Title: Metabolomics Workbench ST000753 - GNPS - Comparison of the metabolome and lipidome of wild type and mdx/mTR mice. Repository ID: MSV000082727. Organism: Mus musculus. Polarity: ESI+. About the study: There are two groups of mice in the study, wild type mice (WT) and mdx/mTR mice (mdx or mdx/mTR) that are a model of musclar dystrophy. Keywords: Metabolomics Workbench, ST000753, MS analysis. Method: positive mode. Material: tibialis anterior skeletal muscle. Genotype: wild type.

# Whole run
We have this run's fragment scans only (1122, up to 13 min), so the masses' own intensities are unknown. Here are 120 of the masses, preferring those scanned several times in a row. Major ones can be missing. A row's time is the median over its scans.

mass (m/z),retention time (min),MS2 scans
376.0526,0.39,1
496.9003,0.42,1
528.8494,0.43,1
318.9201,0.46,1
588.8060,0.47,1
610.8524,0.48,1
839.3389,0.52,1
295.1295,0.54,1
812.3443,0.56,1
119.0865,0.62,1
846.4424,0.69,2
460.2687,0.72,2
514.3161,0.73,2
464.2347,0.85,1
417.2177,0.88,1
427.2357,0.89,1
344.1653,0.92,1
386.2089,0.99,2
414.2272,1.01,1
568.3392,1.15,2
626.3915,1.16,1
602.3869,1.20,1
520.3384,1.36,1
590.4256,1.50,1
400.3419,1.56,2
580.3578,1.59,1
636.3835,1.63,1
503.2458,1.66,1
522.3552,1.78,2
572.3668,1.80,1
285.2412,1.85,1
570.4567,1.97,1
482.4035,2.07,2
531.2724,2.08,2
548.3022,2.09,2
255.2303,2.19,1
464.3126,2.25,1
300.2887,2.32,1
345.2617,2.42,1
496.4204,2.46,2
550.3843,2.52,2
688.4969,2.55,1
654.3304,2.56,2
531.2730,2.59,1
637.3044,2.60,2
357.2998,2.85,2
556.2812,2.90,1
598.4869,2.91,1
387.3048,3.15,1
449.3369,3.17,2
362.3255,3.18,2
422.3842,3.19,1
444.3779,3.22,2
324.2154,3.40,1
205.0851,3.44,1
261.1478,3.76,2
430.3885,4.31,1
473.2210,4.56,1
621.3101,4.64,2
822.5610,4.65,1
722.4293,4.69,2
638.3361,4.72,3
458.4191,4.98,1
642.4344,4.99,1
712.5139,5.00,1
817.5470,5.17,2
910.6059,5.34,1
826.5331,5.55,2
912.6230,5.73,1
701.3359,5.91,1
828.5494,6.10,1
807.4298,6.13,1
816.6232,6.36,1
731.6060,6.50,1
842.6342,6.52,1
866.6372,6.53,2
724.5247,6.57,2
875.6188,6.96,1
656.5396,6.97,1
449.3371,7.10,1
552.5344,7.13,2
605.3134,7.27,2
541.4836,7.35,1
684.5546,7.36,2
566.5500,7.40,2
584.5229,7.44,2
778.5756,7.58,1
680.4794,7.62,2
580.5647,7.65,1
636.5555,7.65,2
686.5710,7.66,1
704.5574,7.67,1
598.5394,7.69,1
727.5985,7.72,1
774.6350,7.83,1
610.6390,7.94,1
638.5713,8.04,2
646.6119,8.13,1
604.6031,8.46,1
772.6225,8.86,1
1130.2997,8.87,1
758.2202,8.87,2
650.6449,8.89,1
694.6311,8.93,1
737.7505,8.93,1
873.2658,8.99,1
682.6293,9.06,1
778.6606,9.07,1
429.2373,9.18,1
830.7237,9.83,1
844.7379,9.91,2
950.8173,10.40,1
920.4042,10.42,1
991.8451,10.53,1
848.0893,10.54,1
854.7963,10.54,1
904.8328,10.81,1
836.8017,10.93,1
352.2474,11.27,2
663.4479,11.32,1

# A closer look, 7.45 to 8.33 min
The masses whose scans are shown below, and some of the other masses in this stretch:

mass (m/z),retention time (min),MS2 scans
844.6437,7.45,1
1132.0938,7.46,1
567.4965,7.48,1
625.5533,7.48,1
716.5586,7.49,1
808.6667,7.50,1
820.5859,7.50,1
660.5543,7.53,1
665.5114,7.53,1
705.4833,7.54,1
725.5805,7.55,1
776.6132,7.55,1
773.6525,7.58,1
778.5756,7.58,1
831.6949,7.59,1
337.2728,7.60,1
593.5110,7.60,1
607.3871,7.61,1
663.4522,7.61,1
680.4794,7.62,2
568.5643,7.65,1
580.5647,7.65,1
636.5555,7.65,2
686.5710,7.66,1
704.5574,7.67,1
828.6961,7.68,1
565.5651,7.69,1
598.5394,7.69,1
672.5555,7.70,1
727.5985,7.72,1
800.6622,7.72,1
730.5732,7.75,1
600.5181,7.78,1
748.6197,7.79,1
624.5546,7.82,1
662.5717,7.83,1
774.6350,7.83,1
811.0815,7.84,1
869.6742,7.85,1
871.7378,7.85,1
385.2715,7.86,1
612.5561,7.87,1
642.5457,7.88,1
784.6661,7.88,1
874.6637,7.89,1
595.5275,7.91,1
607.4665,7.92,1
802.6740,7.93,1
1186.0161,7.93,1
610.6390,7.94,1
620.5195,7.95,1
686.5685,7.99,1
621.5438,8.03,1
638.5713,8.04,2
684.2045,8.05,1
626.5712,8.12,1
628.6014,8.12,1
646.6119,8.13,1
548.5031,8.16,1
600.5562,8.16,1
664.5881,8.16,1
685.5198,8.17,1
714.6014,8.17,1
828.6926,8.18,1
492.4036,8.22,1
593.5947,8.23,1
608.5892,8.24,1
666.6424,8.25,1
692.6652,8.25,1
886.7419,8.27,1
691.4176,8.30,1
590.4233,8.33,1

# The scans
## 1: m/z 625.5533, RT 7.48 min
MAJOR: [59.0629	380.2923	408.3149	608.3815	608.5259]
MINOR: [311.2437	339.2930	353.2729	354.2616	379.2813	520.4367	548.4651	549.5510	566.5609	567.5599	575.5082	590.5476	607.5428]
Tentative composition C37H73N2O5+. Another ion of the same compound would help confirm this.

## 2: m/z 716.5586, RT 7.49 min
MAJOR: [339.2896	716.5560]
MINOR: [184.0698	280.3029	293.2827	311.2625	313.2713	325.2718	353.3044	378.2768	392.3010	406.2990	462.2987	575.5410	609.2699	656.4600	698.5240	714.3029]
Ion C40H79NO7P+, likely [M+H]+ of C40H78NO7P; structure open. (p = 0.97). Likely class: Glycerophospholipids.
Peaks:
  716.5560 C40H79NO7P+ (precursor)
  575.5410 C38H71O3+
  462.2987 C23H45NO6P+
  339.2896 C21H39O3+
  325.2718 C20H37O3+
  293.2827 C20H37O+

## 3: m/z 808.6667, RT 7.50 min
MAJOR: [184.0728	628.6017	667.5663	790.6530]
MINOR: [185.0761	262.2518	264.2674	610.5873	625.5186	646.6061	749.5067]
Losses from the precursor: H2O to 790.6530, C6H12O6 to 628.6017. Formula: undetermined. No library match.

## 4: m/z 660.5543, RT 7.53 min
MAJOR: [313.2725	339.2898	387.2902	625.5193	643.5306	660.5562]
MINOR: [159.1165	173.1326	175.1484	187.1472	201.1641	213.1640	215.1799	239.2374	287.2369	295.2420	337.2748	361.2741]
The fragments point to diacylglycerol: DG 16:0_22:5, C41H70O5, [M+NH4]+.
Peaks:
  660.5562 C41H74NO5+ (precursor)
  643.5306 C41H71O5+
  625.5193 C41H69O4+
  387.2902 C25H39O3+
  339.2898 C21H39O3+
  337.2748 C21H37O3+
  313.2725 C19H37O3+
  295.2420 C22H31+
  215.1799 C16H23+

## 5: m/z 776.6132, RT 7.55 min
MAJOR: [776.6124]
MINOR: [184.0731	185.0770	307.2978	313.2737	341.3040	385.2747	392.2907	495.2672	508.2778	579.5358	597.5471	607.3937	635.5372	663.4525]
Fragments are those of a phosphatidylcholine. Mass fits PC 35:0, C43H86NO8P, as [M+H]+.
Peaks:
  776.6124 C43H87NO8P+ (precursor)
  635.5372 C36H76O6P+
  579.5358 C37H71O4+
  392.2907 C20H43NO4P+
  385.2747 C25H37O3+
  341.3040 C21H41O3+
  313.2737 C19H37O3+
  184.0731 C5H15NO4P+

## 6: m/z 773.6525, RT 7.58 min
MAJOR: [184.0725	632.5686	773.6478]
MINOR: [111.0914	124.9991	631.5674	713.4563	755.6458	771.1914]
Fragments are those of a sphingomyelin. Mass fits SM 39:1;O2, C44H89N2O6P, as [M+H]+.
Peaks:
  773.6478 C44H90N2O6P+ (precursor)
  755.6458 C44H88N2O5P+
  184.0725 C5H15NO4P+
  111.0914 C6H11N2+

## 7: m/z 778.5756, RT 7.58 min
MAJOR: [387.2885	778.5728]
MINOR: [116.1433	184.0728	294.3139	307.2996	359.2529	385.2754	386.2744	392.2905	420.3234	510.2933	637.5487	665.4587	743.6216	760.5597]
Ion formula C45H81NO7P+; adduct and structure open. (p = 1.00). Likely class: Glycerophospholipids.
Peaks:
  778.5728 C45H81NO7P+ (precursor)
  760.5597 C45H79NO6P+
  392.2905 C20H43NO4P+
  387.2885 C25H39O3+
  184.0728 C5H15NO4P+
  116.1433 C7H18N+

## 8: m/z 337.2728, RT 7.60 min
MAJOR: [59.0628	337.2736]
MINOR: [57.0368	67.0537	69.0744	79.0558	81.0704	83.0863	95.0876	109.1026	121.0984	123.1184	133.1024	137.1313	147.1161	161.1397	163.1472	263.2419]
Tentative composition C21H37O3+. May be an in-source fragment.

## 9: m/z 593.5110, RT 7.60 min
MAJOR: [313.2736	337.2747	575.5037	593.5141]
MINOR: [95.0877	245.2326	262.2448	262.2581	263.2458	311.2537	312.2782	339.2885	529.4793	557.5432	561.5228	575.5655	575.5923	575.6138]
Ion C37H69O5+, likely [M+H]+ of C37H68O5; structure open. (p = 0.99). Likely class: Glycerolipids.
Peaks:
  593.5141 C37H69O5+ (precursor)
  575.5037 C37H67O4+
  339.2885 C21H39O3+
  337.2747 C21H37O3+
  313.2736 C19H37O3+

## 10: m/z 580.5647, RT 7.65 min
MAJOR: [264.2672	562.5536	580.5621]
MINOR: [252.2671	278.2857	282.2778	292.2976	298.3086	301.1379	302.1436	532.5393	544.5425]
[M+H]+ of Cer 18:1;O2/19:0, C37H73NO3 (rule-based lipid annotation).
Peaks:
  580.5621 C37H74NO3+ (precursor)
  562.5536 C37H72NO2+
  544.5425 C37H70NO+
  282.2778 C18H36NO+
  264.2672 C18H34N+

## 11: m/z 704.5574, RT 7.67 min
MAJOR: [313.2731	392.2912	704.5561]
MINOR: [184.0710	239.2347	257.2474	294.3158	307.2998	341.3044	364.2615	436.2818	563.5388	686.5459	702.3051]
Ion C39H79NO7P+, likely [M+H]+ of C39H78NO7P; structure open. (p = 1.00). Likely class: Glycerophospholipids.
Peaks:
  704.5561 C39H79NO7P+ (precursor)
  563.5388 C37H71O3+
  436.2818 C21H43NO6P+
  392.2912 C20H43NO4P+
  313.2731 C19H37O3+
  307.2998 C21H39O+

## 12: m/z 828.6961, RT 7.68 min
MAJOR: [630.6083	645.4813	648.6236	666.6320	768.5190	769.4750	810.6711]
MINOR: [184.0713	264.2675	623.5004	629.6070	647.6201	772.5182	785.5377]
Lipid HexCer 42:1;O3 (C48H93NO9, [M+H]+); chains and positions are not fixed.

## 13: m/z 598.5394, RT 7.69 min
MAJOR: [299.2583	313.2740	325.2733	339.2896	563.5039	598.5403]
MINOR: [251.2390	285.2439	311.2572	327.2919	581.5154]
Level 3: DG 33:1 | C36H68O5 | [M+NH4]+.
Peaks:
  598.5403 C36H72NO5+ (precursor)
  581.5154 C36H69O5+
  563.5039 C36H67O4+
  339.2896 C21H39O3+
  325.2733 C20H37O3+
  313.2740 C19H37O3+
  299.2583 C18H35O3+

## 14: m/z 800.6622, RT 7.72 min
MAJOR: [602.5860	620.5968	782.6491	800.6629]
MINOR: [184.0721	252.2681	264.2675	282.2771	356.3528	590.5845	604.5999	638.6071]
Ion C46H90NO9+, likely [M+H]+ of C46H89NO9; structure open. (p = 1.00). Likely class: Fatty Acyls.
Peaks:
  800.6629 C46H90NO9+ (precursor)
  782.6491 C46H88NO8+
  638.6071 C40H80NO4+
  620.5968 C40H78NO3+
  602.5860 C40H76NO2+
  590.5845 C39H76NO2+
  264.2675 C18H34N+

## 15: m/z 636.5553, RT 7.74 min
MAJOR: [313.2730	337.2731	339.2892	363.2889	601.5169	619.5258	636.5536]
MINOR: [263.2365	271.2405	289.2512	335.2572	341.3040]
DG 36:3, C39H70O5, [M+NH4]+; diacylglycerol by its class-specific fragments.
Peaks:
  636.5536 C39H74NO5+ (precursor)
  619.5258 C39H71O5+
  601.5169 C39H69O4+
  363.2889 C23H39O3+
  339.2892 C21H39O3+
  337.2731 C21H37O3+
  313.2730 C19H37O3+
  289.2512 C20H33O+

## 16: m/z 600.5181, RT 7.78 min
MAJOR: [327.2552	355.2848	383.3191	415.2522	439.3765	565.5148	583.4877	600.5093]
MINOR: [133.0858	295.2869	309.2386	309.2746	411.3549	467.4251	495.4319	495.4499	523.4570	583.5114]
Formula only (level 4): ion C35H70NO6+; adduct uncertain.
Peaks:
  467.4251 C33H55O+
  439.3765 C27H51O4+
  355.2848 C21H39O4+
  327.2552 C22H33NO+•

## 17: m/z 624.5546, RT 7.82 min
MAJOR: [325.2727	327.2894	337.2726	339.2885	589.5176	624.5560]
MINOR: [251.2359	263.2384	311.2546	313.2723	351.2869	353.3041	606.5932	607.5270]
Lipid: DG 35:2 (C38H70O5, [M+NH4]+).
Peaks:
  624.5560 C38H74NO5+ (precursor)
  607.5270 C38H71O5+
  589.5176 C38H69O4+
  351.2869 C22H39O3+
  339.2885 C21H39O3+
  337.2726 C21H37O3+
  327.2894 C20H39O3+
  325.2727 C20H37O3+
  313.2723 C19H37O3+

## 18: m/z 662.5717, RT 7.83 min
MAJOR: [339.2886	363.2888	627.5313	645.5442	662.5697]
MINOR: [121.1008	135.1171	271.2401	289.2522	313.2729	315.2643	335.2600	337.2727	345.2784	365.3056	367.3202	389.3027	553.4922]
The fragments point to diacylglycerol: DG 18:1_20:3, C41H72O5, [M+NH4]+.
Peaks:
  662.5697 C41H76NO5+ (precursor)
  645.5442 C41H73O5+
  627.5313 C41H71O4+
  389.3027 C25H41O3+
  367.3202 C23H43O3+
  365.3056 C23H41O3+
  363.2888 C23H39O3+
  339.2886 C21H39O3+
  337.2727 C21H37O3+
  313.2729 C19H37O3+
  289.2522 C20H33O+
  271.2401 C20H31+

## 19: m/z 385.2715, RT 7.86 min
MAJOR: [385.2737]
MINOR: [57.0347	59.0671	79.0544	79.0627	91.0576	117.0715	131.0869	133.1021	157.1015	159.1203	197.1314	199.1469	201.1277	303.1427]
Low-mass fragments fit 157.1015 C12H13+, 79.0544 C6H7+. Formula: undetermined. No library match.

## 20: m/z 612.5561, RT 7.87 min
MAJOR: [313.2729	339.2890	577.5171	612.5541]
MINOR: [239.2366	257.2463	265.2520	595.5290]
diacylglycerol; DG 16:0_18:1; C37H70O5; [M+NH4]+.
Peaks:
  612.5541 C37H74NO5+ (precursor)
  595.5290 C37H71O5+
  577.5171 C37H69O4+
  339.2890 C21H39O3+
  313.2729 C19H37O3+

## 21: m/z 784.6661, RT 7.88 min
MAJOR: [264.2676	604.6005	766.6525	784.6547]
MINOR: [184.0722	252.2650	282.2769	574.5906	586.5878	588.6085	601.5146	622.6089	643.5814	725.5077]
Ion C46H90NO8+, likely [M+H]+ of C46H89NO8; structure open. (p = 1.00). Likely class: Sphingolipids.
Peaks:
  766.6525 C46H88NO7+
  622.6089 C40H80NO3+
  604.6005 C40H78NO2+
  586.5878 C40H76NO+
  264.2676 C18H34N+

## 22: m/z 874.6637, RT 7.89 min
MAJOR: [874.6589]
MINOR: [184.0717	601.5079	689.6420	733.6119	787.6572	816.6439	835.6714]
Lipid: PC O-44:7 (C52H92NO7P, [M+H]+).
Peaks:
  874.6589 C52H93NO7P+ (precursor)
  689.6420 C45H85O4+

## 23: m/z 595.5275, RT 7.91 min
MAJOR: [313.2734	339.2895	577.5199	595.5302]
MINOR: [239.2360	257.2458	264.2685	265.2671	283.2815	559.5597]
Comes out with scan 20, and together they fit one molecule, C37H70O5, as [M+NH4]+ there and [M+H]+ here. So this ion is probably C37H71O5+.
Peaks:
  595.5302 C37H71O5+ (precursor)
  577.5199 C37H69O4+
  339.2895 C21H39O3+
  313.2734 C19H37O3+

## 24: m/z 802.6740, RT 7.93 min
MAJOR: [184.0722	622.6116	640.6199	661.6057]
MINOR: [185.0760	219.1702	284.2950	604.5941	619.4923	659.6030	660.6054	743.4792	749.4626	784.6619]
Losses from the precursor: C6H10O5 to 640.6199, C6H12O6 to 622.6116. Formula: undetermined. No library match.

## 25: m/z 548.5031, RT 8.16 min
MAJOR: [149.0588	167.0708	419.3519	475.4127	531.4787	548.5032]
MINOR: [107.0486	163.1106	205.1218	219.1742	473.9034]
Likely Irganox 1076, CCCCCCCCCCCCCCCCCCOC(=O)CCc1cc(C(C)(C)C)c(O)c(C(C)(C)C)c1 or a close isomer (C35H62O3, [M+NH4]+). (p = 0.77). Likely class: Fatty Acyls.
Peaks:
  548.5032 C35H66NO3+ (precursor)
  531.4787 C35H63O3+
  475.4127 C31H55O3+
  419.3519 C27H47O3+
  167.0708 C9H11O3+
  163.1106 C11H15O+
  149.0588 C9H9O2+
  107.0486 C7H7O+

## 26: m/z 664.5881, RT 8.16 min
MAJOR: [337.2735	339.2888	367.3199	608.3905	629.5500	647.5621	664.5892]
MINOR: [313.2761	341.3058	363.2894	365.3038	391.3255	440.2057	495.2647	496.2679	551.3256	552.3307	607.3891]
Level 3: DG 38:3 | C41H74O5 | [M+NH4]+.
Peaks:
  664.5892 C41H78NO5+ (precursor)
  647.5621 C41H75O5+
  629.5500 C41H73O4+
  367.3199 C23H43O3+
  365.3038 C23H41O3+
  339.2888 C21H39O3+
  337.2735 C21H37O3+

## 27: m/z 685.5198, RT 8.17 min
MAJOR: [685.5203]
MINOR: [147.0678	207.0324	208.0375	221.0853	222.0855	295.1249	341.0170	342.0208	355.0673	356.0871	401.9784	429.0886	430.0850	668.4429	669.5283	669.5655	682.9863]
Elutes with scan 26, and together they fit one molecule, C41H74O5, as [M+NH4]+ there and [M+K]+ here. From this scan alone: Likely siloxane background ion. (p = 0.95)

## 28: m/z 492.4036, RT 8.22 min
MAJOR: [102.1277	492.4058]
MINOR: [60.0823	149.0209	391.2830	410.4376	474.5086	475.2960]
Tentative composition C30H54NO4+. (p = 0.81).
Peaks:
  492.4058 C30H54NO4+ (precursor)
  391.2830 C24H39O4+

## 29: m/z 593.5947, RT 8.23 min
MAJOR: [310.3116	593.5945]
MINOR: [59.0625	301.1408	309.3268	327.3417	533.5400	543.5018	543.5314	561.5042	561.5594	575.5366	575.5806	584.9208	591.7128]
[M+H]+ of C38H76N2O2; a weak lead is CCCCCCCCCCCCCCCCCC(=O)NCCNC(=O)CCCCCCCCCCCCCCCCC or something close to it. A better scan would help confirm this. (p = 0.58).
Peaks:
  593.5945 C38H77N2O2+ (precursor)
  533.5400 C35H69N2O+
  310.3116 C20H40NO+
  309.3268 C20H41N2+

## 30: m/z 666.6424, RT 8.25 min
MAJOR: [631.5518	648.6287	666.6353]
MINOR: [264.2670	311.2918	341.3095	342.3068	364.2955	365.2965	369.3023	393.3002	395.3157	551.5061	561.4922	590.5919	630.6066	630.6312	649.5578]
Ion C42H84NO4+, likely [M+H]+ of C42H83NO4; structure open.

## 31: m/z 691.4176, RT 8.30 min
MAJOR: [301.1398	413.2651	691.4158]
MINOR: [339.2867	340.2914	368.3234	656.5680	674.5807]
Ion C40H60NaO8+, likely [M+Na]+ of C40H60O8; structure open. (p = 0.74).
Peaks:
  691.4158 C40H60NaO8+ (precursor)
  413.2651 C24H38NaO4+
  301.1398 C16H22NaO4+

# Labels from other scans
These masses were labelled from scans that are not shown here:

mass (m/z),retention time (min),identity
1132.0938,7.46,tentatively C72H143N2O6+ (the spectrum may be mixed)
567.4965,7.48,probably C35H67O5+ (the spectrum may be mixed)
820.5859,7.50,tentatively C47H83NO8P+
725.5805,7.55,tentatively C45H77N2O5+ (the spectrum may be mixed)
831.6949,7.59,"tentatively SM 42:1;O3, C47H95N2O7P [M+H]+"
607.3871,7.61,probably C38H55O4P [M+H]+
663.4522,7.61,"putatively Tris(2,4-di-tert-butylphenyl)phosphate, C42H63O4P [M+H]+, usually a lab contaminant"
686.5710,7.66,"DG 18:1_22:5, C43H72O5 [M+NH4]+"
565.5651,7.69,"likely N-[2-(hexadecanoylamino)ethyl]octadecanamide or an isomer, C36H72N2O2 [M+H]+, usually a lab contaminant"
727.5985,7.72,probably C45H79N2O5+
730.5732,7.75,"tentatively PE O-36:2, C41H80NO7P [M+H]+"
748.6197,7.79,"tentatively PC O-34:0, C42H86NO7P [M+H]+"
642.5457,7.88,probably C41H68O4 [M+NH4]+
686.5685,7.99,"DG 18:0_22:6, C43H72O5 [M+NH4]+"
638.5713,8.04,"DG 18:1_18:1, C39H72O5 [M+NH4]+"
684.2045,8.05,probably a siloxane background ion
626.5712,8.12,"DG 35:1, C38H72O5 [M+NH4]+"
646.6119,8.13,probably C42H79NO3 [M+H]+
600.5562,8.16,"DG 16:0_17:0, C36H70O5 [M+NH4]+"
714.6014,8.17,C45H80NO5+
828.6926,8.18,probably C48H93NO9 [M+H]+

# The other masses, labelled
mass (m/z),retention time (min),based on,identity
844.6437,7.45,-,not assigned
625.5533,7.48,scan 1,tentatively C37H73N2O5+
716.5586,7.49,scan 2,probably C40H78NO7P [M+H]+
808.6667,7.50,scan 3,not assigned
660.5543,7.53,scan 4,"DG 16:0_22:5, C41H70O5 [M+NH4]+"
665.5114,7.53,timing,probably [M+Na]+ of the molecule that gives 660.5543 (DG 16:0_22:5)
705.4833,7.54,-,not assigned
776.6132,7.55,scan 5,"PC 35:0, C43H86NO8P [M+H]+"
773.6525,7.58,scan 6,"SM 39:1;O2, C44H89N2O6P [M+H]+"
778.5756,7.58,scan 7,C45H81NO7P+
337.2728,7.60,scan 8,tentatively C21H37O3+
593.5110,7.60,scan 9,probably C37H68O5 [M+H]+
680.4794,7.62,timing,"probably [M+NH4]+ of the molecule that gives 663.4522 (putatively Tris(2,4-di-tert-butylphenyl)phosphate), usually a lab contaminant"
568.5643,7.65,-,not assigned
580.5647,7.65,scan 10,"Cer 18:1;O2/19:0, C37H73NO3 [M+H]+"
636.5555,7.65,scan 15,"DG 36:3, C39H70O5 [M+NH4]+"
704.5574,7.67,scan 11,probably C39H78NO7P [M+H]+
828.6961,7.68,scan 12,"likely HexCer 42:1;O3, C48H93NO9 [M+H]+"
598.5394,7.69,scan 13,"DG 33:1, C36H68O5 [M+NH4]+"
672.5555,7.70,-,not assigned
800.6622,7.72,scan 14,probably C46H89NO9 [M+H]+
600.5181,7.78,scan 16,C35H70NO6+
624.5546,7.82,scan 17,"DG 35:2, C38H70O5 [M+NH4]+"
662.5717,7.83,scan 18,"DG 18:1_20:3, C41H72O5 [M+NH4]+"
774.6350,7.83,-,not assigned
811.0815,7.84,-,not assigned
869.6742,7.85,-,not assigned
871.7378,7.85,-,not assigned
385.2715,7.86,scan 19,not assigned
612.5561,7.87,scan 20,"DG 16:0_18:1, C37H70O5 [M+NH4]+"
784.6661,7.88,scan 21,probably C46H89NO8 [M+H]+
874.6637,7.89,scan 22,"PC O-44:7, C52H92NO7P [M+H]+"
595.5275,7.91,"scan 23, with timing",probably [M+H]+ of the molecule that gives 612.5561 (DG 16:0_18:1)
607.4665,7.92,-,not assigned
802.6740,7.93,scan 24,not assigned
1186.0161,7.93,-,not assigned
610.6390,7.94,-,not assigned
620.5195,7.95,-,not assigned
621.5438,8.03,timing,probably [M+H]+ of the molecule that gives 638.5713 (DG 18:1_18:1)
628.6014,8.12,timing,probably [M+H-H2O]+ of the molecule that gives 646.6119 (C42H79NO3)
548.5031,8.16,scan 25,"likely Irganox 1076 or an isomer, C35H62O3 [M+NH4]+, usually a lab contaminant"
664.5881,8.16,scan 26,"DG 38:3, C41H74O5 [M+NH4]+"
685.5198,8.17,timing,probably [M+K]+ of the molecule that gives 664.5881 (DG 38:3)
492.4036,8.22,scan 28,tentatively C30H54NO4+
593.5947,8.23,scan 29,"tentatively CCCCCCCCCCCCCCCCCC(=O)NCCNC(=O)CCCCCCCCCCCCCCCCC or an isomer, C38H76N2O2 [M+H]+, usually a lab contaminant"
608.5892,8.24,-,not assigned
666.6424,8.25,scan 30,probably C42H83NO4 [M+H]+
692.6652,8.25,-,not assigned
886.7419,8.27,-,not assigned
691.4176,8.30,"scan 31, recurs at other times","probably C40H60O8 [M+Na]+ (perhaps background, or a peak's tail)"
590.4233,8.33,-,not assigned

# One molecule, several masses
- At 7.53 min, 2 masses probably come from one molecule, DG 16:0_22:5 (C41H70O5): 660.5543 [M+NH4]+ and 665.5114 [M+Na]+.
- At 7.61 min, 2 masses probably come from one molecule, putatively Tris(2,4-di-tert-butylphenyl)phosphate (C42H63O4P), usually a lab contaminant: 663.4522 [M+H]+ and 680.4794 [M+NH4]+.
- At 7.87 min, 2 masses probably come from one molecule, DG 16:0_18:1 (C37H70O5): 612.5561 [M+NH4]+ and 595.5275 [M+H]+.
- At 8.04 min, 2 masses probably come from one molecule, DG 18:1_18:1 (C39H72O5): 638.5713 [M+NH4]+ and 621.5438 [M+H]+.
- At 8.13 min, 2 masses probably come from one molecule, C42H79NO3: 646.6119 [M+H]+ and 628.6014 [M+H-H2O]+.
- At 8.16 min, 2 masses probably come from one molecule, DG 38:3 (C41H74O5): 664.5881 [M+NH4]+ and 685.5198 [M+K]+.